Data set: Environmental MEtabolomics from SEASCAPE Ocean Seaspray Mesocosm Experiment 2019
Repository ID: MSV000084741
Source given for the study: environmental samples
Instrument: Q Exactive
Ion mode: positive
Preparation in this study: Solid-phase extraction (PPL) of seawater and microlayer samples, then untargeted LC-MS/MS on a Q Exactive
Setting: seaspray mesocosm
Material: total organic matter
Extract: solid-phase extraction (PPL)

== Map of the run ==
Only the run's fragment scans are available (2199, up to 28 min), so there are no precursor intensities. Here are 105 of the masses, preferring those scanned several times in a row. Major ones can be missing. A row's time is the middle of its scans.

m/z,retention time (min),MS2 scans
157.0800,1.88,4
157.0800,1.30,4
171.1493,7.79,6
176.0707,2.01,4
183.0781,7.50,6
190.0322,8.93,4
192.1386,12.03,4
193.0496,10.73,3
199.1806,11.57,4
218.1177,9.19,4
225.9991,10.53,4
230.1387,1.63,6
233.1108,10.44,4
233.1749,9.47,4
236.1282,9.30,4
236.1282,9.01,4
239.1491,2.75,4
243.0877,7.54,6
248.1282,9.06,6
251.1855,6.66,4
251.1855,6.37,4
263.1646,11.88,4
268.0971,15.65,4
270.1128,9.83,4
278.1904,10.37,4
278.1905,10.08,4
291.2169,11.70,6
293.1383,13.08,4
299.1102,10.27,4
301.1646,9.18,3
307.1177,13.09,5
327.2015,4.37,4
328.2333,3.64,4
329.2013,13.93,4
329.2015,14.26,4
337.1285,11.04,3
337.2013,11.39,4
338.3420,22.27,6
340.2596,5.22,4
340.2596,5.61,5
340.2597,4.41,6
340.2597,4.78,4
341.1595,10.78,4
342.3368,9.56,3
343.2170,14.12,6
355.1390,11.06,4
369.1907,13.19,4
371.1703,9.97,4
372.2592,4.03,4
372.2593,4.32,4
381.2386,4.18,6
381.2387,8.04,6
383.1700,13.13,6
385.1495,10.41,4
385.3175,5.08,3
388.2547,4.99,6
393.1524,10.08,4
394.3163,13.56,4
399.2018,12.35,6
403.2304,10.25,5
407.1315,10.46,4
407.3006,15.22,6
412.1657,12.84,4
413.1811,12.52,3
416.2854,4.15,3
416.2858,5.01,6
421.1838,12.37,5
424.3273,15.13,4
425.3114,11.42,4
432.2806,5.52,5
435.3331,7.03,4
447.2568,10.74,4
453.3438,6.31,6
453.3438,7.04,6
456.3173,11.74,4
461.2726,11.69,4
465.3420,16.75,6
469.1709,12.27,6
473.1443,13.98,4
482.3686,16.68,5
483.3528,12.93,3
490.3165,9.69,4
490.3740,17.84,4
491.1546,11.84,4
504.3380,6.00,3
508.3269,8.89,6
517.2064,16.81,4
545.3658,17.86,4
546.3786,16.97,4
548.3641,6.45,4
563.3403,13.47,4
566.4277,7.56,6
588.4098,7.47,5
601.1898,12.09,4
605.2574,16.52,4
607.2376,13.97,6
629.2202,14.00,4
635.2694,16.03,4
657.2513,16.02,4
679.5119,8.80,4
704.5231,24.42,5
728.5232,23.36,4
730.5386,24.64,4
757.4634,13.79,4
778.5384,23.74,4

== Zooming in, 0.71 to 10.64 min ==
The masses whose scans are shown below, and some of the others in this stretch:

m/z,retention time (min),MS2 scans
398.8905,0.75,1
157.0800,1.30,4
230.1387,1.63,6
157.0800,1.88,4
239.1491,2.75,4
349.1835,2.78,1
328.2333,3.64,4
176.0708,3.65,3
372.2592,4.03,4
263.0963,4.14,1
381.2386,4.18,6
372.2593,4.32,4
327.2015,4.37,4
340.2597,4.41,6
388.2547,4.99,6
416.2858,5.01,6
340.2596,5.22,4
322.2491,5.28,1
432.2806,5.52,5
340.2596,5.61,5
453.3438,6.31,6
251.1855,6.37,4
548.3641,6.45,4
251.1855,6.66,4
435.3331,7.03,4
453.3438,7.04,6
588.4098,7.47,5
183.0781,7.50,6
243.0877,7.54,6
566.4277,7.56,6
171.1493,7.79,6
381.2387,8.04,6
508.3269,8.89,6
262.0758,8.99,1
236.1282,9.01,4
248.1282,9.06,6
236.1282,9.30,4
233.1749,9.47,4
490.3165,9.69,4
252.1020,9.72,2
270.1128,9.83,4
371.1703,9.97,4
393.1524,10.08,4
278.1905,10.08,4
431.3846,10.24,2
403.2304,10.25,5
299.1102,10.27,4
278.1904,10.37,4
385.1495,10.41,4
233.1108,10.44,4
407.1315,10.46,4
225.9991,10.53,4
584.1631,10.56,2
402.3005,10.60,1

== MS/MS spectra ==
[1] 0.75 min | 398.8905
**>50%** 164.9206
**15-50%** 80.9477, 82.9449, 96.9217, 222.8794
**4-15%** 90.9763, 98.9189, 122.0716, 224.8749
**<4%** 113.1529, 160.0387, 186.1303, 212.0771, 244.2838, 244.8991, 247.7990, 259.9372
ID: Reads as inorganic or metal-containing ion. Estimated probability 0.80.

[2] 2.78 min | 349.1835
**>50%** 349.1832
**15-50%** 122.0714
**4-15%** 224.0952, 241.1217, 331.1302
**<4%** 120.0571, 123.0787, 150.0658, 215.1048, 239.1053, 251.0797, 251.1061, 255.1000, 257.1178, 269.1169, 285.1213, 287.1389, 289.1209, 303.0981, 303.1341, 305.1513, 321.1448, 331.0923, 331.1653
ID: Composition C14H30NaO8+; not identified further. This ion alone may not settle the call.

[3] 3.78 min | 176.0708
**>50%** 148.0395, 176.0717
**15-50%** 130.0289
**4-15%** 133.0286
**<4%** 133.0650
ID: Tentatively 2-ethylisoindole-1,3-dione, CCN1C(=O)c2ccccc2C1=O (C10H9NO2, [M+H]+). Estimated probability 0.57.
Peak formulas, by exact mass: 176.0717 precursor | 148.0395 C8H6NO2+ (C2H4 lost) | 133.0286 C8H5O2+ (C2H5N lost)
Possible structures for C10H9NO2 [M+H]+ (probability): 57% 2-ethylisoindole-1,3-dione, CCN1C(=O)c2ccccc2C1=O | 43% not listed

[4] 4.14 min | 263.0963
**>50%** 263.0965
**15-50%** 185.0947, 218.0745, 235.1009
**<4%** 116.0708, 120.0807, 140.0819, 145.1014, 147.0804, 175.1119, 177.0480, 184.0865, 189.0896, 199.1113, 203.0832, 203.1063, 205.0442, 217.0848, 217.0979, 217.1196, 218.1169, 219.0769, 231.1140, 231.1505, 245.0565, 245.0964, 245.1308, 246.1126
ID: Losses from the precursor: CO to 235.1009, CH3NO to 218.0745. Candidate ion formulas, none certain: C12H15N4OS+ 0.90. Under C12H15N4OS+: assigned ions: 235.1009 C11H15N4S+, 218.0745 C11H12N3S+, 184.0865 C11H10N3+, 177.0480 C9H9N2S+, 120.0807 C8H10N+. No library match.

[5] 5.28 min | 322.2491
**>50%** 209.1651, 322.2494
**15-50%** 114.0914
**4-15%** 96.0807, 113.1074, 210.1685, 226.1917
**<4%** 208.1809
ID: Tentative composition C18H32N3O2+. Estimated probability 0.83.
Peak formulas, by exact mass: 322.2494 precursor | 226.1917 C12H24N3O+ (C6H8O lost) | 209.1651 C12H21N2O+ (C6H11NO lost) | 114.0914 C6H12NO+ | 113.1074 C6H13N2+ | 96.0807 C6H10N+

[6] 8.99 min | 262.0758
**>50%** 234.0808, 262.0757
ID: Tentative composition C11H12N5OS+. Estimated probability 0.68.
Peak formulas, by exact mass: 262.0757 precursor | 234.0808 C10H12N5S+ (CO lost)

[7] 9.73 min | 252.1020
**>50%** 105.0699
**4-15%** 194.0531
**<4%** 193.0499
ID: Tentative composition C16H14NO2+. Estimated probability 0.78.
Peak formulas, by exact mass: 105.0699 C8H9+ (C8H5NO2 lost)

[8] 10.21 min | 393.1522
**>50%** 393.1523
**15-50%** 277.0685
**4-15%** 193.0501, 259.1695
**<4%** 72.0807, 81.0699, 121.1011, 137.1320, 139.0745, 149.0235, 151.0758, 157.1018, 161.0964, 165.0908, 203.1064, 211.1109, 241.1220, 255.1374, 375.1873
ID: C18H26NaO8+; most likely C18H26O8 as [M+Na]+. No structure assigned. Estimated probability 0.70.
Peak formulas, by exact mass: 393.1523 precursor | 277.0685 C12H14NaO6+ (C6H12O2 lost) | 255.1374 C17H19O2+ | 241.1220 C16H17O2+ | 211.1109 C15H15O+ | 203.1064 C13H15O2+ (C5H11NaO6 lost) | 193.0501 C10H9O4+ | 165.0908 C10H13O2+ | 161.0964 C11H13O+ | 157.1018 C12H13+ | 151.0758 C9H11O2+ | 149.0235 C8H5O3+ | 139.0745 C8H11O2+ | 137.1320 C10H17+ | 121.1011 C9H13+ | 81.0699 C6H9+

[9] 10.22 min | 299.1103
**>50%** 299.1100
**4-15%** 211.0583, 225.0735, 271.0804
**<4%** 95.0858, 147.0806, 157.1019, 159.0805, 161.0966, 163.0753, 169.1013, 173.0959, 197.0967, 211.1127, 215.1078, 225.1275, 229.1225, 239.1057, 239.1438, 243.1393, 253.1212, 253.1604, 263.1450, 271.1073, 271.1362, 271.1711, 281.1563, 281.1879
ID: Tentatively Triethyl citrate, CCOC(=O)CC(O)(CC(=O)OCC)C(=O)OCC (C12H20O7, [M+Na]+).

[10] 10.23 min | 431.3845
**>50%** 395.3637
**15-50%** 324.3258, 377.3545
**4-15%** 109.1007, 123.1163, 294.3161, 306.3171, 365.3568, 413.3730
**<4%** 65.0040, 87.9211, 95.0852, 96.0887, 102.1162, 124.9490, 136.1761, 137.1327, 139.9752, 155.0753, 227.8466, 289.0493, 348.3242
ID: C24H51N2O4+; most likely C24H50N2O4 as [M+H]+. No structure assigned. Estimated probability 0.87.
Peak formulas, by exact mass: 413.3730 C24H49N2O3+ (H2O lost) | 395.3637 C24H47N2O2+ (2 H2O lost) | 324.3258 C21H42NO+ (C3H9NO3 lost) | 294.3161 C20H40N+ (C4H11NO4 lost) | 123.1163 C9H15+ | 109.1007 C8H13+

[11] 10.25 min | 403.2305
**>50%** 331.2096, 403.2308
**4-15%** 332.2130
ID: C18H36NaO8+; most likely C18H36O8 as [M+Na]+. No structure assigned. Estimated probability 0.85.
Peak formulas, by exact mass: 403.2308 precursor | 331.2096 C15H32NaO6+ (C3H4O2 lost)

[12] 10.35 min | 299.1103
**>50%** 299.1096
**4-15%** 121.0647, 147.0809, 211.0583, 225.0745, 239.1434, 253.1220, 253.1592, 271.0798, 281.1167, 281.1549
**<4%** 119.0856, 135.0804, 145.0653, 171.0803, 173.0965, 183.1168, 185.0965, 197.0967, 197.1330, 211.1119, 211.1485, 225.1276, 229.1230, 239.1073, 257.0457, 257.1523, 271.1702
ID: Composition C12H20NaO7+; not identified further. A better scan would help confirm this.

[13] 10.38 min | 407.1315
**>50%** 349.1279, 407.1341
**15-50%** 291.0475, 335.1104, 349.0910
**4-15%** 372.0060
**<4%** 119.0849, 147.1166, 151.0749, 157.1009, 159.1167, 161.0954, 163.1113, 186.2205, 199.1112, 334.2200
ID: Candidate ion formulas, none certain: C18H24NaO9+ 0.74. The first would be C18H24O9 as [M+Na]+. Under C18H24NaO9+: assigned ions: 349.1279 C18H21O7+, 335.1104 C15H20NaO7+, 291.0475 C12H12NaO7+, 199.1112 C14H15O+, 163.1113 C11H15O+, 161.0954 C11H13O+, 159.1167 C12H15+, 157.1009 C12H13+, 151.0749 C9H11O2+, 147.1166 C11H15+, 119.0849 C9H11+. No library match.

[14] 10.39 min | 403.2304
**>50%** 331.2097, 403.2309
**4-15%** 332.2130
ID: C18H36NaO8+; most likely C18H36O8 as [M+Na]+. No structure assigned. Estimated probability 0.85.
Peak formulas, by exact mass: 403.2309 precursor | 331.2097 C15H32NaO6+ (C3H4O2 lost)

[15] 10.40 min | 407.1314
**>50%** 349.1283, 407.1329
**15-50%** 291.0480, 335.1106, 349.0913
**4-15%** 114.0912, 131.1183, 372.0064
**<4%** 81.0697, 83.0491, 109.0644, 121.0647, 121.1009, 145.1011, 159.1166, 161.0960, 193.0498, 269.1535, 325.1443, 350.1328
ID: C18H24NaO9+; most likely C18H24O9 as [M+Na]+. No structure assigned. Estimated probability 0.73.
Peak formulas, by exact mass: 407.1329 precursor | 349.1283 C18H21O7+ | 335.1106 C15H20NaO7+ (C3H4O2 lost) | 291.0480 C12H12NaO7+ (C6H12O2 lost) | 193.0498 C10H9O4+ | 161.0960 C11H13O+ | 159.1166 C12H15+ | 145.1011 C11H13+ | 121.1009 C9H13+ | 121.0647 C8H9O+ | 109.0644 C7H9O+ | 83.0491 C5H7O+ | 81.0697 C6H9+

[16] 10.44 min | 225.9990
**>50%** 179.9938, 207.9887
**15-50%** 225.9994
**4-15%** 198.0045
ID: [M+H]+ of C9H7NO2S2, probably 2-(1,3-benzothiazol-2-ylsulfanyl)acetic acid, O=C(O)CSc1nc2ccccc2s1. Estimated probability 0.79. Class: Benzothiazoles.
Peak formulas, by exact mass: 225.9994 precursor | 207.9887 C9H6NOS2+ (H2O lost) | 198.0045 C8H8NOS2+ (CO lost) | 179.9938 C8H6NS2+ (CH2O2 lost)
Possible structures for C9H7NO2S2 [M+H]+ (probability): 79% 2-(1,3-benzothiazol-2-ylsulfanyl)acetic acid, O=C(O)CSc1nc2ccccc2s1 | 21% not listed

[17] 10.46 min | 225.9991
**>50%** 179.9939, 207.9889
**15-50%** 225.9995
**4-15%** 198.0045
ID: [M+H]+ of C9H7NO2S2, probably 2-(1,3-benzothiazol-2-ylsulfanyl)acetic acid, O=C(O)CSc1nc2ccccc2s1. Estimated probability 0.79. Class: Benzothiazoles.
Peak formulas, by exact mass: 225.9995 precursor | 207.9889 C9H6NOS2+ (H2O lost) | 198.0045 C8H8NOS2+ (CO lost) | 179.9939 C8H6NS2+ (CH2O2 lost)
Possible structures for C9H7NO2S2 [M+H]+ (probability): 79% 2-(1,3-benzothiazol-2-ylsulfanyl)acetic acid, O=C(O)CSc1nc2ccccc2s1 | 21% not listed

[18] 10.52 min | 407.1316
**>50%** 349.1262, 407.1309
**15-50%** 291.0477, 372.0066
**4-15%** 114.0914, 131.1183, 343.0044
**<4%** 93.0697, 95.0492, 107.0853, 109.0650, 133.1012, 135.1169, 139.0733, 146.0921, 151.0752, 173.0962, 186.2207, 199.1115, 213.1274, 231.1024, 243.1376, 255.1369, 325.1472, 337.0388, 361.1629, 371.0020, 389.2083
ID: Tentative composition C18H24NaO9+. A better scan would help confirm this. Estimated probability 0.72.
Peak formulas, by exact mass: 407.1309 precursor | 349.1262 C16H22NaO7+ (C2H2O2 lost) | 291.0477 C12H12NaO7+ (C6H12O2 lost) | 173.0962 C12H13O+ | 107.0853 C8H11+

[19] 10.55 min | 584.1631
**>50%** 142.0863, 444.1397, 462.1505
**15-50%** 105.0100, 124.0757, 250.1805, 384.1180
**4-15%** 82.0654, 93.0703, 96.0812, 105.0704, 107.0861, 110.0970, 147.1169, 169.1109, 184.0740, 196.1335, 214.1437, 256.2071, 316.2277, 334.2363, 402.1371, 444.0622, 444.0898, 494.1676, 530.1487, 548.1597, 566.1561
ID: Small ions: 147.1169 C11H15+, 142.0863 C7H12NO2+, 124.0757 C7H10NO+, 93.0703 C7H9+, 82.0654 C5H8N+. Formula: undetermined. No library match.

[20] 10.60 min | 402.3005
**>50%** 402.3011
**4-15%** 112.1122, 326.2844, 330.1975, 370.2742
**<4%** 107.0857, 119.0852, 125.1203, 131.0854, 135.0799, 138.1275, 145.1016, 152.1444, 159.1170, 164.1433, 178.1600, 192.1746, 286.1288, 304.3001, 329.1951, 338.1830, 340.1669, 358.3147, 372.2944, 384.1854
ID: Tentative composition C25H40NO3+. Estimated probability 0.75.
Peak formulas, by exact mass: 402.3011 precursor | 370.2742 C24H36NO2+ (CH4O lost) | 326.2844 C23H36N+ (C2H4O3 lost) | 304.3001 C21H38N+ (C4H2O3 lost) | 192.1746 C13H22N+ | 164.1433 C11H18N+ | 159.1170 C12H15+ | 145.1016 C11H13+ | 138.1275 C9H16N+ | 135.0799 C9H11O+ | 131.0854 C10H11+ | 119.0852 C9H11+ | 112.1122 C7H14N+ | 107.0857 C8H11+

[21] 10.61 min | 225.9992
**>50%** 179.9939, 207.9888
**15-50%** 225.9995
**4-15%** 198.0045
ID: [M+H]+ of C9H7NO2S2, probably 2-(1,3-benzothiazol-2-ylsulfanyl)acetic acid, O=C(O)CSc1nc2ccccc2s1. Estimated probability 0.79. Class: Benzothiazoles.
Peak formulas, by exact mass: 225.9995 precursor | 207.9888 C9H6NOS2+ (H2O lost) | 198.0045 C8H8NOS2+ (CO lost) | 179.9939 C8H6NS2+ (CH2O2 lost)
Possible structures for C9H7NO2S2 [M+H]+ (probability): 79% 2-(1,3-benzothiazol-2-ylsulfanyl)acetic acid, O=C(O)CSc1nc2ccccc2s1 | 21% not listed

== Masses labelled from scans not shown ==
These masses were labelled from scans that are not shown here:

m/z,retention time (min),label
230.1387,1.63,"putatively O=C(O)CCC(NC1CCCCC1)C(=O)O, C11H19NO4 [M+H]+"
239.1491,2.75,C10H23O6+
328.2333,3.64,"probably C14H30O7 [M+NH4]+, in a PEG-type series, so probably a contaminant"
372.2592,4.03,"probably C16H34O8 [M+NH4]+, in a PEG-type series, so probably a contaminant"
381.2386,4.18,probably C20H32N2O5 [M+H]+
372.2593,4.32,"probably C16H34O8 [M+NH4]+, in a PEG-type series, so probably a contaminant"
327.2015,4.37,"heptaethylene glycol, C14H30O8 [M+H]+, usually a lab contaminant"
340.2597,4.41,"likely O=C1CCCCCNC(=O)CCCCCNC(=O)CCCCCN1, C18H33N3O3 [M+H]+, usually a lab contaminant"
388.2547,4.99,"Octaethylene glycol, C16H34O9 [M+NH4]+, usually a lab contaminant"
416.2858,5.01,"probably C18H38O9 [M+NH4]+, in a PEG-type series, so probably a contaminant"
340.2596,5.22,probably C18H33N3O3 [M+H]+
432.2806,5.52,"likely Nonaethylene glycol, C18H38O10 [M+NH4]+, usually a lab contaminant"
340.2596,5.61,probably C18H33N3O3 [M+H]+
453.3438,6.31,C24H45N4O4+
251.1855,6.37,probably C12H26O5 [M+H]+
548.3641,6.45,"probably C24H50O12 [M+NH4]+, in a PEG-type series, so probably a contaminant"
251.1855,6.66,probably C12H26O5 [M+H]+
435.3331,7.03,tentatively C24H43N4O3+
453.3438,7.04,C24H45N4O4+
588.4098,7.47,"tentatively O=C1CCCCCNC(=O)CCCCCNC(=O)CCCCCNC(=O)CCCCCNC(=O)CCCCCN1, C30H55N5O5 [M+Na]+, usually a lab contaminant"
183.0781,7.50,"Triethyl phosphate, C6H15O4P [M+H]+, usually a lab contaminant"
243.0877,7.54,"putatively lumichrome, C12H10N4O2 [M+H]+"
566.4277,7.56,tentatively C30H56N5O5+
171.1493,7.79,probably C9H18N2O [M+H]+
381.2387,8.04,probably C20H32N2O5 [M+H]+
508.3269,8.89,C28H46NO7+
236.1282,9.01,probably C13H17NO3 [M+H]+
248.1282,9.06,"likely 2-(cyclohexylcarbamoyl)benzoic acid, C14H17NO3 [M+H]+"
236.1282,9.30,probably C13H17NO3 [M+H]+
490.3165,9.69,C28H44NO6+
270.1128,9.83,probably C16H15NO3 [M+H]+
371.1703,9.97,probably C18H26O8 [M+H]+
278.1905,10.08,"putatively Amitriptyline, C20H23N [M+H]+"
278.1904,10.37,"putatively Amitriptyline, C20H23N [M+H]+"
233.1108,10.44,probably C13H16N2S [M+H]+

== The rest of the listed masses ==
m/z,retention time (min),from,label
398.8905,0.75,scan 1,probably an inorganic or metal-containing ion
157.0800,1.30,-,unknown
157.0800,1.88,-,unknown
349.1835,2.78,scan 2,probably C14H30NaO8+
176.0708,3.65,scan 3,"tentatively 2-ethylisoindole-1,3-dione, C10H9NO2 [M+H]+"
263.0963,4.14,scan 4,unknown
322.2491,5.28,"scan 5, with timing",probably [M+H-H2O]+ of the molecule that gives 340.2596 (C18H33N3O3)
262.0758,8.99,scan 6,tentatively C11H12N5OS+
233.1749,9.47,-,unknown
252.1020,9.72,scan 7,tentatively C16H14NO2+
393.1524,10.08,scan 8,probably C18H26O8 [M+Na]+
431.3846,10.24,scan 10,probably C24H50N2O4 [M+H]+
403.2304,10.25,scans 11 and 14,probably C18H36O8 [M+Na]+
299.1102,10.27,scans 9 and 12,"tentatively Triethyl citrate, C12H20O7 [M+Na]+, usually a lab contaminant"
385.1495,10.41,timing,probably [M+H]+ of the molecule that gives 407.1315 (C18H24O9)
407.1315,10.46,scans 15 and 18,probably C18H24O9 [M+Na]+
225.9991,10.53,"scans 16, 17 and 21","likely 2-(1,3-benzothiazol-2-ylsulfanyl)acetic acid, C9H7NO2S2 [M+H]+, usually a lab contaminant"
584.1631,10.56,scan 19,unknown
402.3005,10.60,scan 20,tentatively C25H40NO3+

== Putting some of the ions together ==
- At 5.22 min, 2 masses probably come from one molecule, C18H33N3O3: 340.2596 [M+H]+ and 322.2491 [M+H-H2O]+.
- At 10.46 min, 2 masses probably come from one molecule, C18H24O9: 407.1315 [M+Na]+ and 385.1495 [M+H]+.